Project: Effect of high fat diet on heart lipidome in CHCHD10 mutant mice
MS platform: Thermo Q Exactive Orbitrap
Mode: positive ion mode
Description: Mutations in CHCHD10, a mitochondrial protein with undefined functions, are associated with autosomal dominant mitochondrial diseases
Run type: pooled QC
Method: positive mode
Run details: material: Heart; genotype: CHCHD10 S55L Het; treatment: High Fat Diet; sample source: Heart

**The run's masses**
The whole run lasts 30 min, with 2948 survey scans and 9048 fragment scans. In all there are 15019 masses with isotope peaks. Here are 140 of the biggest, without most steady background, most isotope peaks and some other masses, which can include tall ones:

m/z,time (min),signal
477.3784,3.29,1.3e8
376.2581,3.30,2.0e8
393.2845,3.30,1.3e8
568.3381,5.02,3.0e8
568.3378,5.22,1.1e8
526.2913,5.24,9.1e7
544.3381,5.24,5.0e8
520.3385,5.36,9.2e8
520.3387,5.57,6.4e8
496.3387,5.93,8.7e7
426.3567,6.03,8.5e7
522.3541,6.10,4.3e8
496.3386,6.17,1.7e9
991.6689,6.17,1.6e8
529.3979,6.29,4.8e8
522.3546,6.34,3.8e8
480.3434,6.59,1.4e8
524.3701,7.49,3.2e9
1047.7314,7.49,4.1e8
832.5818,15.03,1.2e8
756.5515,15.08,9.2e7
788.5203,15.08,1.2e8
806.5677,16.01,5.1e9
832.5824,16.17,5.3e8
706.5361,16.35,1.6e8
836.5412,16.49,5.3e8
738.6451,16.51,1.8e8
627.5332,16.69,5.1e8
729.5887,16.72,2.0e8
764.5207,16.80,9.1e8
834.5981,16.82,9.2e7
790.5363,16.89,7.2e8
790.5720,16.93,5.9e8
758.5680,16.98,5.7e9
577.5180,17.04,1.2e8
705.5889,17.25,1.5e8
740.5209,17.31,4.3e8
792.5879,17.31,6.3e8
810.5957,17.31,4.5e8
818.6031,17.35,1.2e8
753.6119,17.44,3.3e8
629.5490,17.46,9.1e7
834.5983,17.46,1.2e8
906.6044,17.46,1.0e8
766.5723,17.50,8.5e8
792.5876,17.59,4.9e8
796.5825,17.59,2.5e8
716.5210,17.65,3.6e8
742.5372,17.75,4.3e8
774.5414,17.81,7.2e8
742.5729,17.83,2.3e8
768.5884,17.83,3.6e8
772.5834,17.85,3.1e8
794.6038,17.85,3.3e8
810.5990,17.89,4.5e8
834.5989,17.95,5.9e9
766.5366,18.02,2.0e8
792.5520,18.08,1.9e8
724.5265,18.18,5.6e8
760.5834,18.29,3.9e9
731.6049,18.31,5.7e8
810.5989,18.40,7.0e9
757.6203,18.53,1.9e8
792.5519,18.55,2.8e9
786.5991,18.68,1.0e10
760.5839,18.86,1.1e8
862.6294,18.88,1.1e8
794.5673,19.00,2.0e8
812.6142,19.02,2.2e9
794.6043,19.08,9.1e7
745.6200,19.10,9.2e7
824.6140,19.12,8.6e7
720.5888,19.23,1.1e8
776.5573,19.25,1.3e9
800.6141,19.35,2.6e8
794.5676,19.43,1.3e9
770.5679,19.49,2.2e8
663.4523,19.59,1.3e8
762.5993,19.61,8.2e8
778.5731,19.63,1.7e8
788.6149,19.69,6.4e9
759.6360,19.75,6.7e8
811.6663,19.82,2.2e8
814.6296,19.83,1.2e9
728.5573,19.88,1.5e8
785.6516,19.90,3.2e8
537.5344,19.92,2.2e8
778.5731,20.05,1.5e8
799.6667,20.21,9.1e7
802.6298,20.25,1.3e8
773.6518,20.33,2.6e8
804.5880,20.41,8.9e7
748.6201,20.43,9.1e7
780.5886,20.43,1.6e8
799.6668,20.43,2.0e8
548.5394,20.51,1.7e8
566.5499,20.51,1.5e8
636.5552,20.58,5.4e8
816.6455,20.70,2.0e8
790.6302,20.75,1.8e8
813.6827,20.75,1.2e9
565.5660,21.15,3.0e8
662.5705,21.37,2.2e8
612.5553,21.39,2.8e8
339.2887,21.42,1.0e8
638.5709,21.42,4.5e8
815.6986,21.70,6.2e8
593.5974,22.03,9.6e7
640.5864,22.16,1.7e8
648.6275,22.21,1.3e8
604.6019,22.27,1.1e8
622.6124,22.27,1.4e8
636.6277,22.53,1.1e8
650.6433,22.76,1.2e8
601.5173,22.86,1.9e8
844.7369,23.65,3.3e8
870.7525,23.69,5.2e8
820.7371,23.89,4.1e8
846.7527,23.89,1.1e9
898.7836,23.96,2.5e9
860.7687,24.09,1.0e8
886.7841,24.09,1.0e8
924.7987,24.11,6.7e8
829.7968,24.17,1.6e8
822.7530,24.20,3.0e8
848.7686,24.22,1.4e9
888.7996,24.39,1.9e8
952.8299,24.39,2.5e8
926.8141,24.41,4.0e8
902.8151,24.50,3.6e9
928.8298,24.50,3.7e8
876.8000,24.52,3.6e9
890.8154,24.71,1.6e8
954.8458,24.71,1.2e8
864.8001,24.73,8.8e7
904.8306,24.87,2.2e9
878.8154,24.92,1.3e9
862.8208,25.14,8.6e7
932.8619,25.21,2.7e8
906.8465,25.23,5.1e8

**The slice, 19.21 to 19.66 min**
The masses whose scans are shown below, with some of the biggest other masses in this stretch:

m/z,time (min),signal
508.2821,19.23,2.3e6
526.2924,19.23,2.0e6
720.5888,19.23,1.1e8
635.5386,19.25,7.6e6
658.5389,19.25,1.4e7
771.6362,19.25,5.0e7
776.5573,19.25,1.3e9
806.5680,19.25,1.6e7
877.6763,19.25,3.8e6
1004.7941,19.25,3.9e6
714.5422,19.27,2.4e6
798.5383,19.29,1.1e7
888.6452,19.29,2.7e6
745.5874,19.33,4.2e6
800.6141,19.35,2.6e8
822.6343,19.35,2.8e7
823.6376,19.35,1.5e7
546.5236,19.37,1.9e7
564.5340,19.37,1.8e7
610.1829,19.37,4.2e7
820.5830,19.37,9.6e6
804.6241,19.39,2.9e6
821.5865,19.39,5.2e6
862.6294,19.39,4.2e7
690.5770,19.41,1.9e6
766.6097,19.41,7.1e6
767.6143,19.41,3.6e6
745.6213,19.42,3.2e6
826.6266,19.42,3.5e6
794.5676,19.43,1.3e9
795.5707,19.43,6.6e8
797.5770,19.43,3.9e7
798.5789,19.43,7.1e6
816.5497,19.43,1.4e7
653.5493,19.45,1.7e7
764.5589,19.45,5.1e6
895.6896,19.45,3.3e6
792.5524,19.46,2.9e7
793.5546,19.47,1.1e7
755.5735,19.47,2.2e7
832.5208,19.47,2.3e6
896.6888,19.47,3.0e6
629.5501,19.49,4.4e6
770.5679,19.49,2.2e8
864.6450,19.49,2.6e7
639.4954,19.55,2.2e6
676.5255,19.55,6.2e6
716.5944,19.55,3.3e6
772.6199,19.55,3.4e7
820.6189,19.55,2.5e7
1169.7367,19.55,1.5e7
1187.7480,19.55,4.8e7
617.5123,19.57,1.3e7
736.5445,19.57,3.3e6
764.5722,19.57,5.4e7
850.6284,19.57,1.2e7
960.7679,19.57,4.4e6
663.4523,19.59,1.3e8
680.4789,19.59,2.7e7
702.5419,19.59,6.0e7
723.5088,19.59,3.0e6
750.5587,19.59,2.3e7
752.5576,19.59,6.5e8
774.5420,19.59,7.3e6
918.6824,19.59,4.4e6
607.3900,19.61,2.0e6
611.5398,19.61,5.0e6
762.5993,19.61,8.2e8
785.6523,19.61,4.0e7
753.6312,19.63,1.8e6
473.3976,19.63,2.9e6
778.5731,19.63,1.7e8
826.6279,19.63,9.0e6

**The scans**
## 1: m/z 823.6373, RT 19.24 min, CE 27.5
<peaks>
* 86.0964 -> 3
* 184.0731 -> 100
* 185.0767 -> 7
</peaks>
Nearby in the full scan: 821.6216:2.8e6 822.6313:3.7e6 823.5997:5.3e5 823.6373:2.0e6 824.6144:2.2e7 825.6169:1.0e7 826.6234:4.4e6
Likely the lipid PC O-40:5 (C48H88NO7P, [M+H]+). The selected precursor is its M+1 isotope peak. Estimated probability 0.90.

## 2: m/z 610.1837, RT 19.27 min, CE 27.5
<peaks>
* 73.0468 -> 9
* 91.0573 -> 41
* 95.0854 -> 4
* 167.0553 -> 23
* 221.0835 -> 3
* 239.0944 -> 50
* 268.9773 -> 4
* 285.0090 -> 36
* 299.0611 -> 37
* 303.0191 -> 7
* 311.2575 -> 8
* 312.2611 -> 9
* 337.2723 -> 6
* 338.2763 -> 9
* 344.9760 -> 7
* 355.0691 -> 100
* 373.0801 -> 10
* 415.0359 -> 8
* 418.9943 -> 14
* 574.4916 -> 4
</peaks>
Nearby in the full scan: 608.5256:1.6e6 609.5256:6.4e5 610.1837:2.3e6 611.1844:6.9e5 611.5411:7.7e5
Reads as siloxane background ion. Estimated probability 0.95.

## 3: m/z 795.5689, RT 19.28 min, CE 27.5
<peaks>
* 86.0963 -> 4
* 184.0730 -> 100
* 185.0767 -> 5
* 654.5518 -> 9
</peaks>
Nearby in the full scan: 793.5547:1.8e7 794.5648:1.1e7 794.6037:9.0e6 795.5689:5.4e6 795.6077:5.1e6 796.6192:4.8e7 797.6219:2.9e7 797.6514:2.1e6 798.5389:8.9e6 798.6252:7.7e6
Ion formula probably C45H81NO8P+. The selected precursor is its M+1 isotope peak. Estimated probability 0.59.

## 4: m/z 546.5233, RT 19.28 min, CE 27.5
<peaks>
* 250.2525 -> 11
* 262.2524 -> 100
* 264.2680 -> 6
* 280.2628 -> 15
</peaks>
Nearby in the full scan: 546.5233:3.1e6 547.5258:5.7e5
A weak lead: Cer 36:2;O2, C36H69NO3, [M+H-H2O]+. Estimated probability 0.63.
Annotated peaks: 280.2628 = C18H34NO+; 264.2680 = C18H34N+; 262.2524 = C18H32N+; 250.2525 = C17H32N+

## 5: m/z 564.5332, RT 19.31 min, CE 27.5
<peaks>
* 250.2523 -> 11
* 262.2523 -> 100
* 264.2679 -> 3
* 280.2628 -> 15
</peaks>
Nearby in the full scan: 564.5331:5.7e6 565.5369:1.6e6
A weak lead: Cer 36:2;O2, C36H69NO3, [M+H]+. Estimated probability 0.65.
Annotated peaks: 280.2628 = C18H34NO+; 262.2523 = C18H32N+; 250.2523 = C17H32N+

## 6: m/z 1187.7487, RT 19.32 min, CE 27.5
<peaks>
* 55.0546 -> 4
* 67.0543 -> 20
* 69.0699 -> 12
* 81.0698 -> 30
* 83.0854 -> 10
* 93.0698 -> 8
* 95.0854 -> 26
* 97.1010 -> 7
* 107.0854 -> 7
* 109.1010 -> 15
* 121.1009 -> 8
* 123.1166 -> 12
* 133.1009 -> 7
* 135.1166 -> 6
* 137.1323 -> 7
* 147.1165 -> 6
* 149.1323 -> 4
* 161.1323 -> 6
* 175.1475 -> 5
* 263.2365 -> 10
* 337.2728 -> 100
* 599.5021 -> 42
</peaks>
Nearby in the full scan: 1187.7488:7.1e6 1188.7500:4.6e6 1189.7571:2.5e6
Tentatively 1,2,2'-trilinoleoyl-,1'-monolysocardiolipin, CCCCCC=CCC=CCCCCCCCC(=O)OCC(COP(=O)(O)OCC(O)COP(=O)(O)OCC(CO)OC(=O)CCCCCCCC=CCC=CCCCCC)OC(=O)CCCCCCCC=CCC=CCCCCC or a related isomer (C63H112O16P2, [M+H]+). Estimated probability 0.51.
Annotated peaks: 337.2728 = C21H37O3+; 263.2365 = C18H31O+; 175.1475 = C13H19+; 161.1323 = C12H17+; 149.1323 = C11H17+; 147.1165 = C11H15+; 137.1323 = C10H17+; 135.1166 = C10H15+; 133.1009 = C10H13+; 123.1166 = C9H15+; 121.1009 = C9H13+; 109.1010 = C8H13+; 107.0854 = C8H11+; 97.1010 = C7H13+; 95.0854 = C7H11+; 93.0698 = C7H9+; 83.0854 = C6H11+; 81.0698 = C6H9+; 69.0699 = C5H9+; 67.0543 = C5H7+; 55.0546 = C4H7+

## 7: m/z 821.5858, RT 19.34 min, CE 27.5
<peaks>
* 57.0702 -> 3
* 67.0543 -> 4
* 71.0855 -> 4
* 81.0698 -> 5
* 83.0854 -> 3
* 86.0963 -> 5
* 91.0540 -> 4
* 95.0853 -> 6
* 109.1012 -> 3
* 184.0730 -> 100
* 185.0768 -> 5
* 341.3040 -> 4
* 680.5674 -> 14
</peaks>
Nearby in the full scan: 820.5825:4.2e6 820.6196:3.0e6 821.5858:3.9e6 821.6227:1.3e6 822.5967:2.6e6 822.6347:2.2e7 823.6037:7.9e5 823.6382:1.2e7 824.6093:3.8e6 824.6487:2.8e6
Composition C47H83NO8P+; not identified further. The selected precursor is its M+1 isotope peak. Estimated probability 0.95.

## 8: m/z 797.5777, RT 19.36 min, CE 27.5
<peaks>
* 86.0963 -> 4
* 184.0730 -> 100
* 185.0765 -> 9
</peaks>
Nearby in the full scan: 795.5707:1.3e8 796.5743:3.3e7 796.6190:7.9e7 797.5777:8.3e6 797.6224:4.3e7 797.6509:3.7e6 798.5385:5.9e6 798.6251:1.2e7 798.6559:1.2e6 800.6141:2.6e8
A weak lead: PC 36:5, C44H78NO8P, [M+NH4]+. Estimated probability 0.64. The spectrum may be mixed.

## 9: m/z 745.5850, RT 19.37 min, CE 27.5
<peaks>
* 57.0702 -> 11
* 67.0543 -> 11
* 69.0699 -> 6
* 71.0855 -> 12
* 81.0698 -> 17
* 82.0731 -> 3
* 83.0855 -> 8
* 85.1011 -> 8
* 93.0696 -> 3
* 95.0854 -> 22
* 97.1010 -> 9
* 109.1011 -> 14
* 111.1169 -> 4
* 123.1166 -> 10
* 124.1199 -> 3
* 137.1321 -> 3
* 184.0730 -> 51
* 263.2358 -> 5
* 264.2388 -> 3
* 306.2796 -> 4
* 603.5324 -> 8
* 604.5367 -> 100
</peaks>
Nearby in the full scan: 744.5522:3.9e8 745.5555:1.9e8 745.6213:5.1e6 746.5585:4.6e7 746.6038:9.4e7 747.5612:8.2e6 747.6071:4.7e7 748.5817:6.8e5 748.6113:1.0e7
Ranked ion formulas (unconfirmed): C41H82N2O7P+ 0.31. Fragments with one fitting formula: 123.1166 C9H15+, 109.1011 C8H13+, 97.1010 C7H13+, 95.0854 C7H11+, 85.1011 C6H13+, 83.0855 C6H11+, 81.0698 C6H9+, 71.0855 C5H11+, 69.0699 C5H9+, 67.0543 C5H7+, 57.0702 C4H9+. The spectrum may be mixed.

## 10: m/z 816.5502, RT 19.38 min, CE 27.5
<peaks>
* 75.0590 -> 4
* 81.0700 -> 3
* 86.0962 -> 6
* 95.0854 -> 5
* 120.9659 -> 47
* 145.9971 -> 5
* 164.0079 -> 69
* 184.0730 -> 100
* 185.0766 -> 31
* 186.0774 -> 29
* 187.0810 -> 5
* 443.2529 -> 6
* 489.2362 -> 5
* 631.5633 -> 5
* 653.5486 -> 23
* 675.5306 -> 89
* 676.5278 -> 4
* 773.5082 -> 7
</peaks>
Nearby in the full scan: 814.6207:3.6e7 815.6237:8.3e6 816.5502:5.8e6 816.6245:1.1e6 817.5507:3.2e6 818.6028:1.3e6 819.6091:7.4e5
Ion formula probably C45H80NNaO8P+. Estimated probability 0.52.
Annotated peaks: 773.5082 = C43H75NaO8P+ loss of C2H5N; 675.5306 = C43H72NaO4+; 489.2362 = C25H39NaO6P+; 443.2529 = C21H41NaO6P+; 164.0079 = C2H8NNaO4P+; 145.9971 = C2H6NNaO3P+; 95.0854 = C7H11+; 86.0962 = C5H12N+

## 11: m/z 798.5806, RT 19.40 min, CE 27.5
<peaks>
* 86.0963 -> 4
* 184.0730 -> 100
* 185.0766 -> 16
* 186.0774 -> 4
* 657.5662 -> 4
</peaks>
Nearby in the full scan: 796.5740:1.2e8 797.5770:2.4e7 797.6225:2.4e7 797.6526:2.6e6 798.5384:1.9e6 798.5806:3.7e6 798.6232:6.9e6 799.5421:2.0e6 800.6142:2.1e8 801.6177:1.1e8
Ion formula probably C45H83NO8P+. The spectrum may be mixed.

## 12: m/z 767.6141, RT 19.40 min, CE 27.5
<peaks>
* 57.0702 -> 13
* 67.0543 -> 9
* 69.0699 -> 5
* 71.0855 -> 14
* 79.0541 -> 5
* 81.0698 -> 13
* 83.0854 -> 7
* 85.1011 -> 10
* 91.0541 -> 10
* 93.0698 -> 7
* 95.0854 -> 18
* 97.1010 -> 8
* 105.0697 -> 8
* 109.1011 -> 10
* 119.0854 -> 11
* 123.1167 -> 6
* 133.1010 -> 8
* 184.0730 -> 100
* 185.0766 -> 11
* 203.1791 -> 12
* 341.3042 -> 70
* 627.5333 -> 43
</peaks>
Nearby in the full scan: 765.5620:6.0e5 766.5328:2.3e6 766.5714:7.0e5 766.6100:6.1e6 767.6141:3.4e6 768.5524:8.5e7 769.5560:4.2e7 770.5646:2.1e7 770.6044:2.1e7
Fragments with one fitting formula: 133.1010 C10H13+, 123.1167 C9H15+, 119.0854 C9H11+, 109.1011 C8H13+, 105.0697 C8H9+, 97.1010 C7H13+, 95.0854 C7H11+, 93.0698 C7H9+, 91.0541 C7H7+, 85.1011 C6H13+, 83.0854 C6H11+, 81.0698 C6H9+, 79.0541 C6H7+, 71.0855 C5H11+, 69.0699 C5H9+, 67.0543 C5H7+, 57.0702 C4H9+.

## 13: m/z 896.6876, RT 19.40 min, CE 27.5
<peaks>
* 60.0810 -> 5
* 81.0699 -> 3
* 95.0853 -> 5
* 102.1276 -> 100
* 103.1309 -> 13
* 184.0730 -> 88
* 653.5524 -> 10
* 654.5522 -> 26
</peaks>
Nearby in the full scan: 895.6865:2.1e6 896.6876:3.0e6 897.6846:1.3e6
Fragments with one fitting formula: 102.1276 C6H16N+, 60.0810 C3H10N+.

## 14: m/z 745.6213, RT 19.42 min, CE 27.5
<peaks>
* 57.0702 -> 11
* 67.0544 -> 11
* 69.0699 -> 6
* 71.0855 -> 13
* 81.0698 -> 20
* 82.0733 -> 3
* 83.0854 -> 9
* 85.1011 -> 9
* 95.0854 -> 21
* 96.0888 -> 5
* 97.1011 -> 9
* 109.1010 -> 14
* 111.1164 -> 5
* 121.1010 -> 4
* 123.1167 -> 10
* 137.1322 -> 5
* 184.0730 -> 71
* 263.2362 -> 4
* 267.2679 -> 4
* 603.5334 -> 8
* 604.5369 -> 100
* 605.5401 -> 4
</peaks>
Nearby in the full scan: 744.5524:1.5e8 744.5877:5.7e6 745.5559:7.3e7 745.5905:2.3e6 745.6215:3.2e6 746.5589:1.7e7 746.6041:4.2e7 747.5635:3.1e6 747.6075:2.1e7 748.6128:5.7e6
Likely formula C42H85N2O6P ([M+H]+, ion C42H86N2O6P+). Estimated probability 0.79. The spectrum may be mixed.
Annotated peaks: 263.2362 = C18H31O+; 137.1322 = C10H17+; 123.1167 = C9H15+; 111.1164 = C8H15+; 109.1010 = C8H13+; 97.1011 = C7H13+; 95.0854 = C7H11+; 85.1011 = C6H13+; 83.0854 = C6H11+; 81.0698 = C6H9+; 71.0855 = C5H11+; 69.0699 = C5H9+; 67.0544 = C5H7+; 57.0702 = C4H9+

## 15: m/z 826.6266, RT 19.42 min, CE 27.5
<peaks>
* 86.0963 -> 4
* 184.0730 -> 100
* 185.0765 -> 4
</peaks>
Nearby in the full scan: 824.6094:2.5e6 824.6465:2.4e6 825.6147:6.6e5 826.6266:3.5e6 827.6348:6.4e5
Ion formula probably C47H89NO8P+.

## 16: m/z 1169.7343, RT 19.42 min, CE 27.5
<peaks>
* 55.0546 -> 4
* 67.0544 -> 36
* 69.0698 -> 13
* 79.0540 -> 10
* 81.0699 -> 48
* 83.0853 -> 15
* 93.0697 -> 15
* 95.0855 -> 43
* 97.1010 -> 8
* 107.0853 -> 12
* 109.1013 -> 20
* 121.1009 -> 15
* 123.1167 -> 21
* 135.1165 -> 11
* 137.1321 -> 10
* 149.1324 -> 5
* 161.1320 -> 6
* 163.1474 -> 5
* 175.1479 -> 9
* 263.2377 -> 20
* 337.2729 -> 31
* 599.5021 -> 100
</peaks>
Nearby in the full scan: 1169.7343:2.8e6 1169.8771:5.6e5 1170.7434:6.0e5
Elutes with scan 6, and the two masses fit one molecule, C63H112O16P2, as [M+H]+ there and [M+H-H2O]+ here. That would make the ion C63H111O15P2+.
Annotated peaks: 337.2729 = C21H37O3+; 175.1479 = C13H19+; 163.1474 = C12H19+; 161.1320 = C12H17+; 149.1324 = C11H17+; 137.1321 = C10H17+; 135.1165 = C10H15+; 123.1167 = C9H15+; 121.1009 = C9H13+; 109.1013 = C8H13+; 107.0853 = C8H11+; 97.1010 = C7H13+; 95.0855 = C7H11+; 93.0697 = C7H9+; 83.0853 = C6H11+; 81.0699 = C6H9+; 79.0540 = C6H7+; 69.0698 = C5H9+; 67.0544 = C5H7+; 55.0546 = C4H7+

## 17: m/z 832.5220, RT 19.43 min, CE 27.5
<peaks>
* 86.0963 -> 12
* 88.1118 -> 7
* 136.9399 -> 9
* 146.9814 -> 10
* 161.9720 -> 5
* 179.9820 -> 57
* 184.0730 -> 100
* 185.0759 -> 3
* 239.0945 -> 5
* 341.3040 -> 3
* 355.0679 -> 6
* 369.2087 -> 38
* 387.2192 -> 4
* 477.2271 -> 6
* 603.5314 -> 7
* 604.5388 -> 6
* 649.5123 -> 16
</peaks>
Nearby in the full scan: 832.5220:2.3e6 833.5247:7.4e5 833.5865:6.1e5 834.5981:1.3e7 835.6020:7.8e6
Appears at about the same time as scan 10, and the two masses fit one molecule, C45H80NO8P, as [M+Na]+ there and [M+K]+ here. Going by this scan only: Fragments with one fitting formula: 88.1118 C5H14N+, 86.0963 C5H12N+.

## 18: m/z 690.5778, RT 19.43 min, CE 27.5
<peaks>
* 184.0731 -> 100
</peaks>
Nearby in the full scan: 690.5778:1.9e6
Ion formula probably C39H81NO6P+. Estimated probability 0.61.

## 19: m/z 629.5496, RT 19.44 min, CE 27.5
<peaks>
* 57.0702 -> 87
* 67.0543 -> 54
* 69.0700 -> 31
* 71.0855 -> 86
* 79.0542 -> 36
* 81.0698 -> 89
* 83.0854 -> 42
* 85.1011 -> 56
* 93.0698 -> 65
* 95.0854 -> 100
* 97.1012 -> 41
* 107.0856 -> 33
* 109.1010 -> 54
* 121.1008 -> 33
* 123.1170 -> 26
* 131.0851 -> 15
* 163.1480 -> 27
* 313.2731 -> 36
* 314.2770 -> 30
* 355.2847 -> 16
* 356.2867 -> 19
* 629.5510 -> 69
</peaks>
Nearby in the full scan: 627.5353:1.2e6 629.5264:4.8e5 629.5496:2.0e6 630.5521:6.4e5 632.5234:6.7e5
Ion formula probably C41H73O4+. Estimated probability 0.74.
Annotated peaks: 629.5510 = C41H73O4+ (precursor); 355.2847 = C21H39O4+; 313.2731 = C19H37O3+; 163.1480 = C12H19+; 131.0851 = C10H11+; 123.1170 = C9H15+; 121.1008 = C9H13+; 109.1010 = C8H13+; 107.0856 = C8H11+; 97.1012 = C7H13+; 95.0854 = C7H11+; 93.0698 = C7H9+; 85.1011 = C6H13+; 83.0854 = C6H11+; 81.0698 = C6H9+; 79.0542 = C6H7+; 71.0855 = C5H11+; 69.0700 = C5H9+; 67.0543 = C5H7+; 57.0702 = C4H9+

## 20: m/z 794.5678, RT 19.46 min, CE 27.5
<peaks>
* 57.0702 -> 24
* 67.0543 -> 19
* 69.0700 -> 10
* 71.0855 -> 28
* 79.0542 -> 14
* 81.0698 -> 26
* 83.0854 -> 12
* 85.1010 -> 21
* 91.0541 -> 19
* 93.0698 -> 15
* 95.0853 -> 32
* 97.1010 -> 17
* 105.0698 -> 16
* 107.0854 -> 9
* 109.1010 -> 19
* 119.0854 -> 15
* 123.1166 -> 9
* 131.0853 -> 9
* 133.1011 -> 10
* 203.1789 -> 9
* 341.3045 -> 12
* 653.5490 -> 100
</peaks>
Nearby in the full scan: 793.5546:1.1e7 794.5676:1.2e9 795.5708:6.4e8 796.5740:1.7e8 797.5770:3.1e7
Elutes with scan 10, and the two masses fit one molecule, C45H80NO8P, as [M+Na]+ there and [M+H]+ here. Level 3: PE 40:5 | C45H80NO8P | [M+H]+.
Annotated peaks: 653.5490 = C43H73O4+; 341.3045 = C21H41O3+; 203.1789 = C15H23+; 133.1011 = C10H13+; 131.0853 = C10H11+; 123.1166 = C9H15+; 119.0854 = C9H11+; 109.1010 = C8H13+; 107.0854 = C8H11+; 105.0698 = C8H9+; 97.1010 = C7H13+; 95.0853 = C7H11+; 93.0698 = C7H9+; 91.0541 = C7H7+; 85.1010 = C6H13+; 83.0854 = C6H11+; 81.0698 = C6H9+; 79.0542 = C6H7+; 71.0855 = C5H11+; 69.0700 = C5H9+; 67.0543 = C5H7+; 57.0702 = C4H9+

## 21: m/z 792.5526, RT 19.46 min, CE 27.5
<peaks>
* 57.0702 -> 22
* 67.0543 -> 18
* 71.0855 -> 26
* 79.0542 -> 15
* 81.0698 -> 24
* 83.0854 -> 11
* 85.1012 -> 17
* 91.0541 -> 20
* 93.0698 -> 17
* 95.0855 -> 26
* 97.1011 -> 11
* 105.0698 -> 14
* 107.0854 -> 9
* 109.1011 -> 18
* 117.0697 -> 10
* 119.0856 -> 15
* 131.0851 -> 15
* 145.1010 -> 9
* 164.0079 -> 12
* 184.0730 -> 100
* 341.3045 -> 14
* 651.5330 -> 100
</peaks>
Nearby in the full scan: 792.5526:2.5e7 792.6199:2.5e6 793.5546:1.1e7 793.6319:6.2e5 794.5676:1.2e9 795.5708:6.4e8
Ion formula probably C45H79NO8P+. Estimated probability 0.85.
Annotated peaks: 651.5330 = C43H71O4+; 341.3045 = C21H41O3+; 145.1010 = C11H13+; 131.0851 = C10H11+; 119.0856 = C9H11+; 117.0697 = C9H9+; 109.1011 = C8H13+; 107.0854 = C8H11+; 105.0698 = C8H9+; 97.1011 = C7H13+; 95.0855 = C7H11+; 93.0698 = C7H9+; 91.0541 = C7H7+; 85.1012 = C6H13+; 83.0854 = C6H11+; 81.0698 = C6H9+; 79.0542 = C6H7+; 71.0855 = C5H11+; 67.0543 = C5H7+; 57.0702 = C4H9+

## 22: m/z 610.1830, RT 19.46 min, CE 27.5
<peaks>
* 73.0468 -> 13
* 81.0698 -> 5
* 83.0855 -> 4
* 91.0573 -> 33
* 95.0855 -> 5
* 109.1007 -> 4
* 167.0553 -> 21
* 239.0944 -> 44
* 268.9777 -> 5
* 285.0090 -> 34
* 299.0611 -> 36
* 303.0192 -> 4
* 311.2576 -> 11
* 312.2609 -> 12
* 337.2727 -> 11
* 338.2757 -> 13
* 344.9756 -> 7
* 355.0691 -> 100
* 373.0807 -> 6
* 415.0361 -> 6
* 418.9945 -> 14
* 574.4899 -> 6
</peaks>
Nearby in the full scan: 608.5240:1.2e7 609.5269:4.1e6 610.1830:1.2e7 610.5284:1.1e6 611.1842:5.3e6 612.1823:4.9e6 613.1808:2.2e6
Reads as siloxane background ion. Estimated probability 0.95.

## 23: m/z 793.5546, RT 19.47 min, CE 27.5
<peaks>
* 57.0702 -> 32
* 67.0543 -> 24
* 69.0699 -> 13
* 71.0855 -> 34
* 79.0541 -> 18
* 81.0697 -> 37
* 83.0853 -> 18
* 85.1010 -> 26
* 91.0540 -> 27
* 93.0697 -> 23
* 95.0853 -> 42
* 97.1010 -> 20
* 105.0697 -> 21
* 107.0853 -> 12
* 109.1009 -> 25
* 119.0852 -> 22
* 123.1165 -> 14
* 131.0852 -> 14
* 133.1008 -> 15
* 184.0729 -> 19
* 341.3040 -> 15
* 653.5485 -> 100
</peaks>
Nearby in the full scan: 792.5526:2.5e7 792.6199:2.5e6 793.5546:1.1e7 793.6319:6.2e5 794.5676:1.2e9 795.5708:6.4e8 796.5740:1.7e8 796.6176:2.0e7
Ion formula probably C45H79NO8P+. The selected precursor is its M+1 isotope peak. Estimated probability 0.83.

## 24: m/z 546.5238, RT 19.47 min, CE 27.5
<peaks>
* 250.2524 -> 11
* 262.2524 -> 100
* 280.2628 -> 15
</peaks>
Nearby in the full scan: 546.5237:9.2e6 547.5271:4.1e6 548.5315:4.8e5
A weak lead: Cer 36:2;O2, C36H69NO3, [M+H-H2O]+. Estimated probability 0.63.
Annotated peaks: 280.2628 = C18H34NO+; 262.2524 = C18H32N+; 250.2524 = C17H32N+

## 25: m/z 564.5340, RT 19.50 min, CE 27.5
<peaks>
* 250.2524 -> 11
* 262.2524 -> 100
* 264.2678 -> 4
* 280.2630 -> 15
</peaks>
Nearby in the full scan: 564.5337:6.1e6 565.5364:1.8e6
A weak lead: Cer 36:2;O2, C36H69NO3, [M+H]+. Estimated probability 0.65.
Annotated peaks: 280.2630 = C18H34NO+; 262.2524 = C18H32N+; 250.2524 = C17H32N+

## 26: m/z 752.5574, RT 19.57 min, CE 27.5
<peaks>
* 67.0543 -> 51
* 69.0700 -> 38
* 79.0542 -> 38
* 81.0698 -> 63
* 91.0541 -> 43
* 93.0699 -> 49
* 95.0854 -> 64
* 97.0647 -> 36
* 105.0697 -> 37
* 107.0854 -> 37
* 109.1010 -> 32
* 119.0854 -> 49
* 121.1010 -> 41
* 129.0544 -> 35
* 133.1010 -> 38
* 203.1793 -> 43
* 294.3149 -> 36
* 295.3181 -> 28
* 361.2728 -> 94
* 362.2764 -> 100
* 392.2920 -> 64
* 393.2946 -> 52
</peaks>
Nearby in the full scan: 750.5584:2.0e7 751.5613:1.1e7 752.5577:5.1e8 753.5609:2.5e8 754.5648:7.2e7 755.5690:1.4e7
Composition C43H79NO7P+; not identified further. Estimated probability 0.98.
Annotated peaks: 392.2920 = C20H43NO4P+; 361.2728 = C23H37O3+; 294.3149 = C20H40N+; 203.1793 = C15H23+; 133.1010 = C10H13+; 129.0544 = C6H9O3+; 121.1010 = C9H13+; 119.0854 = C9H11+; 109.1010 = C8H13+; 107.0854 = C8H11+; 105.0697 = C8H9+; 97.0647 = C6H9O+; 95.0854 = C7H11+; 93.0699 = C7H9+; 91.0541 = C7H7+; 81.0698 = C6H9+; 79.0542 = C6H7+; 69.0700 = C5H9+; 67.0543 = C5H7+

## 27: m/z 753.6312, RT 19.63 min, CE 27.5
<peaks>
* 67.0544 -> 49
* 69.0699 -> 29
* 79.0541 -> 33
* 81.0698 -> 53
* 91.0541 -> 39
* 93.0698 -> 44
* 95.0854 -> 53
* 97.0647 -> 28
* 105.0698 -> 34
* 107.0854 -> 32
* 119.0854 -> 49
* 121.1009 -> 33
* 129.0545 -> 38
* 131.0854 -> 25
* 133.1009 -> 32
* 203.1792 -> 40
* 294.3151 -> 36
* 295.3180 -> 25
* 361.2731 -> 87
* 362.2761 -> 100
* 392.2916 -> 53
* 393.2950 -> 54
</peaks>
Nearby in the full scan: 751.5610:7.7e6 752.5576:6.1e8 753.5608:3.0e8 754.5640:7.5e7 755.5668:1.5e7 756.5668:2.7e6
Fragments with one fitting formula: 133.1009 C10H13+, 131.0854 C10H11+, 129.0545 C6H9O3+, 121.1009 C9H13+, 119.0854 C9H11+, 107.0854 C8H11+, 105.0698 C8H9+, 97.0647 C6H9O+, 95.0854 C7H11+, 93.0698 C7H9+, 91.0541 C7H7+, 81.0698 C6H9+, 79.0541 C6H7+, 69.0699 C5H9+, 67.0544 C5H7+. The spectrum may be mixed.

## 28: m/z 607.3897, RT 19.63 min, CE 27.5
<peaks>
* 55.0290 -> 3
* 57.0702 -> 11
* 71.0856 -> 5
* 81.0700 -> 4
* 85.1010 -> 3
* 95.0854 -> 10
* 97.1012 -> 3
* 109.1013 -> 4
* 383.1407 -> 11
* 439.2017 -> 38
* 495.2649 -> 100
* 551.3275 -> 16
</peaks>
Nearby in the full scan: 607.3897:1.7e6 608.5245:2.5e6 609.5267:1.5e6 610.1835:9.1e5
Likely formula C38H55O4P ([M+H]+, ion C38H56O4P+). Estimated probability 0.86.
Annotated peaks: 551.3275 = C34H48O4P+ loss of C4H8; 495.2649 = C30H40O4P+; 439.2017 = C26H32O4P+; 383.1407 = C22H24O4P+; 109.1013 = C8H13+; 95.0854 = C7H11+; 81.0700 = C6H9+; 71.0856 = C5H11+; 57.0702 = C4H9+
Chance of each structure for C38H55O4P [M+H]+: CC(C)(C)c1ccc(OP(=O)(Oc2ccc(C(C)(C)C)cc2C(C)(C)C)Oc2ccc(C(C)(C)C)cc2C(C)(C)C)cc1 (in silico) 0.16; (2-tert-butylphenyl) bis(2,4-ditert-butylphenyl) phosphate, CC(C)(C)c1ccc(OP(=O)(Oc2ccccc2C(C)(C)C)Oc2ccc(C(C)(C)C)cc2C(C)(C)C)c(C(C)(C)C)c1 0.04; other 0.80

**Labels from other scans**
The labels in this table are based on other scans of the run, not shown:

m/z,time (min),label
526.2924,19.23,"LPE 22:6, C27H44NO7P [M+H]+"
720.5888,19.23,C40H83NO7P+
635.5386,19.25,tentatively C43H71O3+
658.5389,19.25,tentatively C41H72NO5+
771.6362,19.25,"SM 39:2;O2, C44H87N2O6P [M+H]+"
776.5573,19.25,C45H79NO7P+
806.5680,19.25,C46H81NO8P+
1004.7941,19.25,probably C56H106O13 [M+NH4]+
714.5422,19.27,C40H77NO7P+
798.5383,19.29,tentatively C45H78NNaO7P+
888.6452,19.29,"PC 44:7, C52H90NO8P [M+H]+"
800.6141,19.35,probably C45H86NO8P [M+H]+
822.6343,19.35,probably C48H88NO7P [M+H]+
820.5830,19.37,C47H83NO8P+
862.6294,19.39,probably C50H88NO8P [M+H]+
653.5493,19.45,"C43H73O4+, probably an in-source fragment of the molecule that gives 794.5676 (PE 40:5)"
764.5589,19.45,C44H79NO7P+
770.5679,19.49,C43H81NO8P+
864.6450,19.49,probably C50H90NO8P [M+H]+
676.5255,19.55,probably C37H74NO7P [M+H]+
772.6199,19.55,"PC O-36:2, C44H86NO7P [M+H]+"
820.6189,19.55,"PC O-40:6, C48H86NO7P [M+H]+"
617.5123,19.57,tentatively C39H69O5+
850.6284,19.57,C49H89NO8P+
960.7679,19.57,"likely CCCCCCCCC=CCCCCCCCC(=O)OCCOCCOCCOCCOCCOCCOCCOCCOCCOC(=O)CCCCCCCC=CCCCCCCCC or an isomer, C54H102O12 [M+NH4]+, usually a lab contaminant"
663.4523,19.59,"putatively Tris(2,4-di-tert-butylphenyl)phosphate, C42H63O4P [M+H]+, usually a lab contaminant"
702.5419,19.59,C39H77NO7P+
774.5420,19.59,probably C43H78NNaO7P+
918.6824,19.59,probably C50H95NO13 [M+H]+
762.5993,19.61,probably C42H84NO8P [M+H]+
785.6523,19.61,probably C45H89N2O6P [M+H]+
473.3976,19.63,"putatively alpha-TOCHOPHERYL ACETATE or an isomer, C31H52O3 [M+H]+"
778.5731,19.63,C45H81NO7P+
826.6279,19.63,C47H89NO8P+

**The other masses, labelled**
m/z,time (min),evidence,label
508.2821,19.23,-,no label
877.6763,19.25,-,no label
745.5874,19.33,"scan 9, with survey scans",probably an isotope peak of 744.5801
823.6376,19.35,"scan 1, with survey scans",probably an isotope peak of 822.6343
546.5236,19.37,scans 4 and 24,"tentatively Cer 36:2;O2, C36H69NO3 [M+H-H2O]+"
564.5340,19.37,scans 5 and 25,"tentatively Cer 36:2;O2, C36H69NO3 [M+H]+"
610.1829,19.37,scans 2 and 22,probably a siloxane background ion
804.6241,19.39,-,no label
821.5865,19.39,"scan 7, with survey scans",probably an isotope peak of 820.5830
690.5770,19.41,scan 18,tentatively C39H81NO6P+
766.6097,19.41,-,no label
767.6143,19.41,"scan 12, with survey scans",probably an isotope peak of 766.6097
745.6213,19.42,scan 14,probably C42H85N2O6P [M+H]+ (the spectrum may be mixed)
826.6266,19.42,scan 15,tentatively C47H89NO8P+
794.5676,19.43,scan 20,"PE 40:5, C45H80NO8P [M+H]+"
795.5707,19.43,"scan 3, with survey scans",probably an isotope peak of 794.5676
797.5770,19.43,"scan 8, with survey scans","probably an isotope peak of 794.5676, and not the ion that its scan alone suggests"
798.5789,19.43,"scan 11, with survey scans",probably an isotope peak of 794.5676
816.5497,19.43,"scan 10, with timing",probably [M+Na]+ of the molecule that gives 794.5676 (PE 40:5)
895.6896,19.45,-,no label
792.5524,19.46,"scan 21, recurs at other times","tentatively C45H79NO8P+ (perhaps background, or a peak's tail)"
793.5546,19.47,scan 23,perhaps an isotope peak of C45H79NO8P+
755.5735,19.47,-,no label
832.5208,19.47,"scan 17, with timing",probably [M+K]+ of the molecule that gives 794.5676 (PE 40:5)
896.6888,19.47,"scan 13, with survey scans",probably an isotope peak of 895.6896
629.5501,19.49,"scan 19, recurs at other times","tentatively C41H73O4+ (perhaps background, or a peak's tail)"
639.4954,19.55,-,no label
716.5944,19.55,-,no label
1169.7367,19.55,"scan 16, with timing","probably [M+H-H2O]+ of the molecule that gives 1187.7480 (tentatively 1,2,2'-trilinoleoyl-,1'-monolysocardiolipin or an isomer)"
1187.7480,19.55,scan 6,"tentatively 1,2,2'-trilinoleoyl-,1'-monolysocardiolipin or an isomer, C63H112O16P2 [M+H]+"
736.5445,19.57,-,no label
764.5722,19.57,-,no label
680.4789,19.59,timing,"probably [M+NH4]+ of the molecule that gives 663.4523 (putatively Tris(2,4-di-tert-butylphenyl)phosphate), usually a lab contaminant"
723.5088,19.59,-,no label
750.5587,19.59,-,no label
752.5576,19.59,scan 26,C43H79NO7P+
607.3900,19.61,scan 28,probably C38H55O4P [M+H]+
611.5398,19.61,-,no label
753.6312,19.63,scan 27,no label

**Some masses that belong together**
- At 19.43 min, 4 masses probably come from one molecule, PE 40:5 (C45H80NO8P): 794.5676 [M+H]+, 816.5497 [M+Na]+, 832.5208 [M+K]+ and 653.5493 fragment.
- At 19.55 min, 2 masses probably come from one molecule, tentatively 1,2,2'-trilinoleoyl-,1'-monolysocardiolipin or an isomer (C63H112O16P2): 1187.7480 [M+H]+ and 1169.7367 [M+H-H2O]+.
- At 19.59 min, 2 masses probably come from one molecule, putatively Tris(2,4-di-tert-butylphenyl)phosphate (C42H63O4P), usually a lab contaminant: 663.4523 [M+H]+ and 680.4789 [M+NH4]+.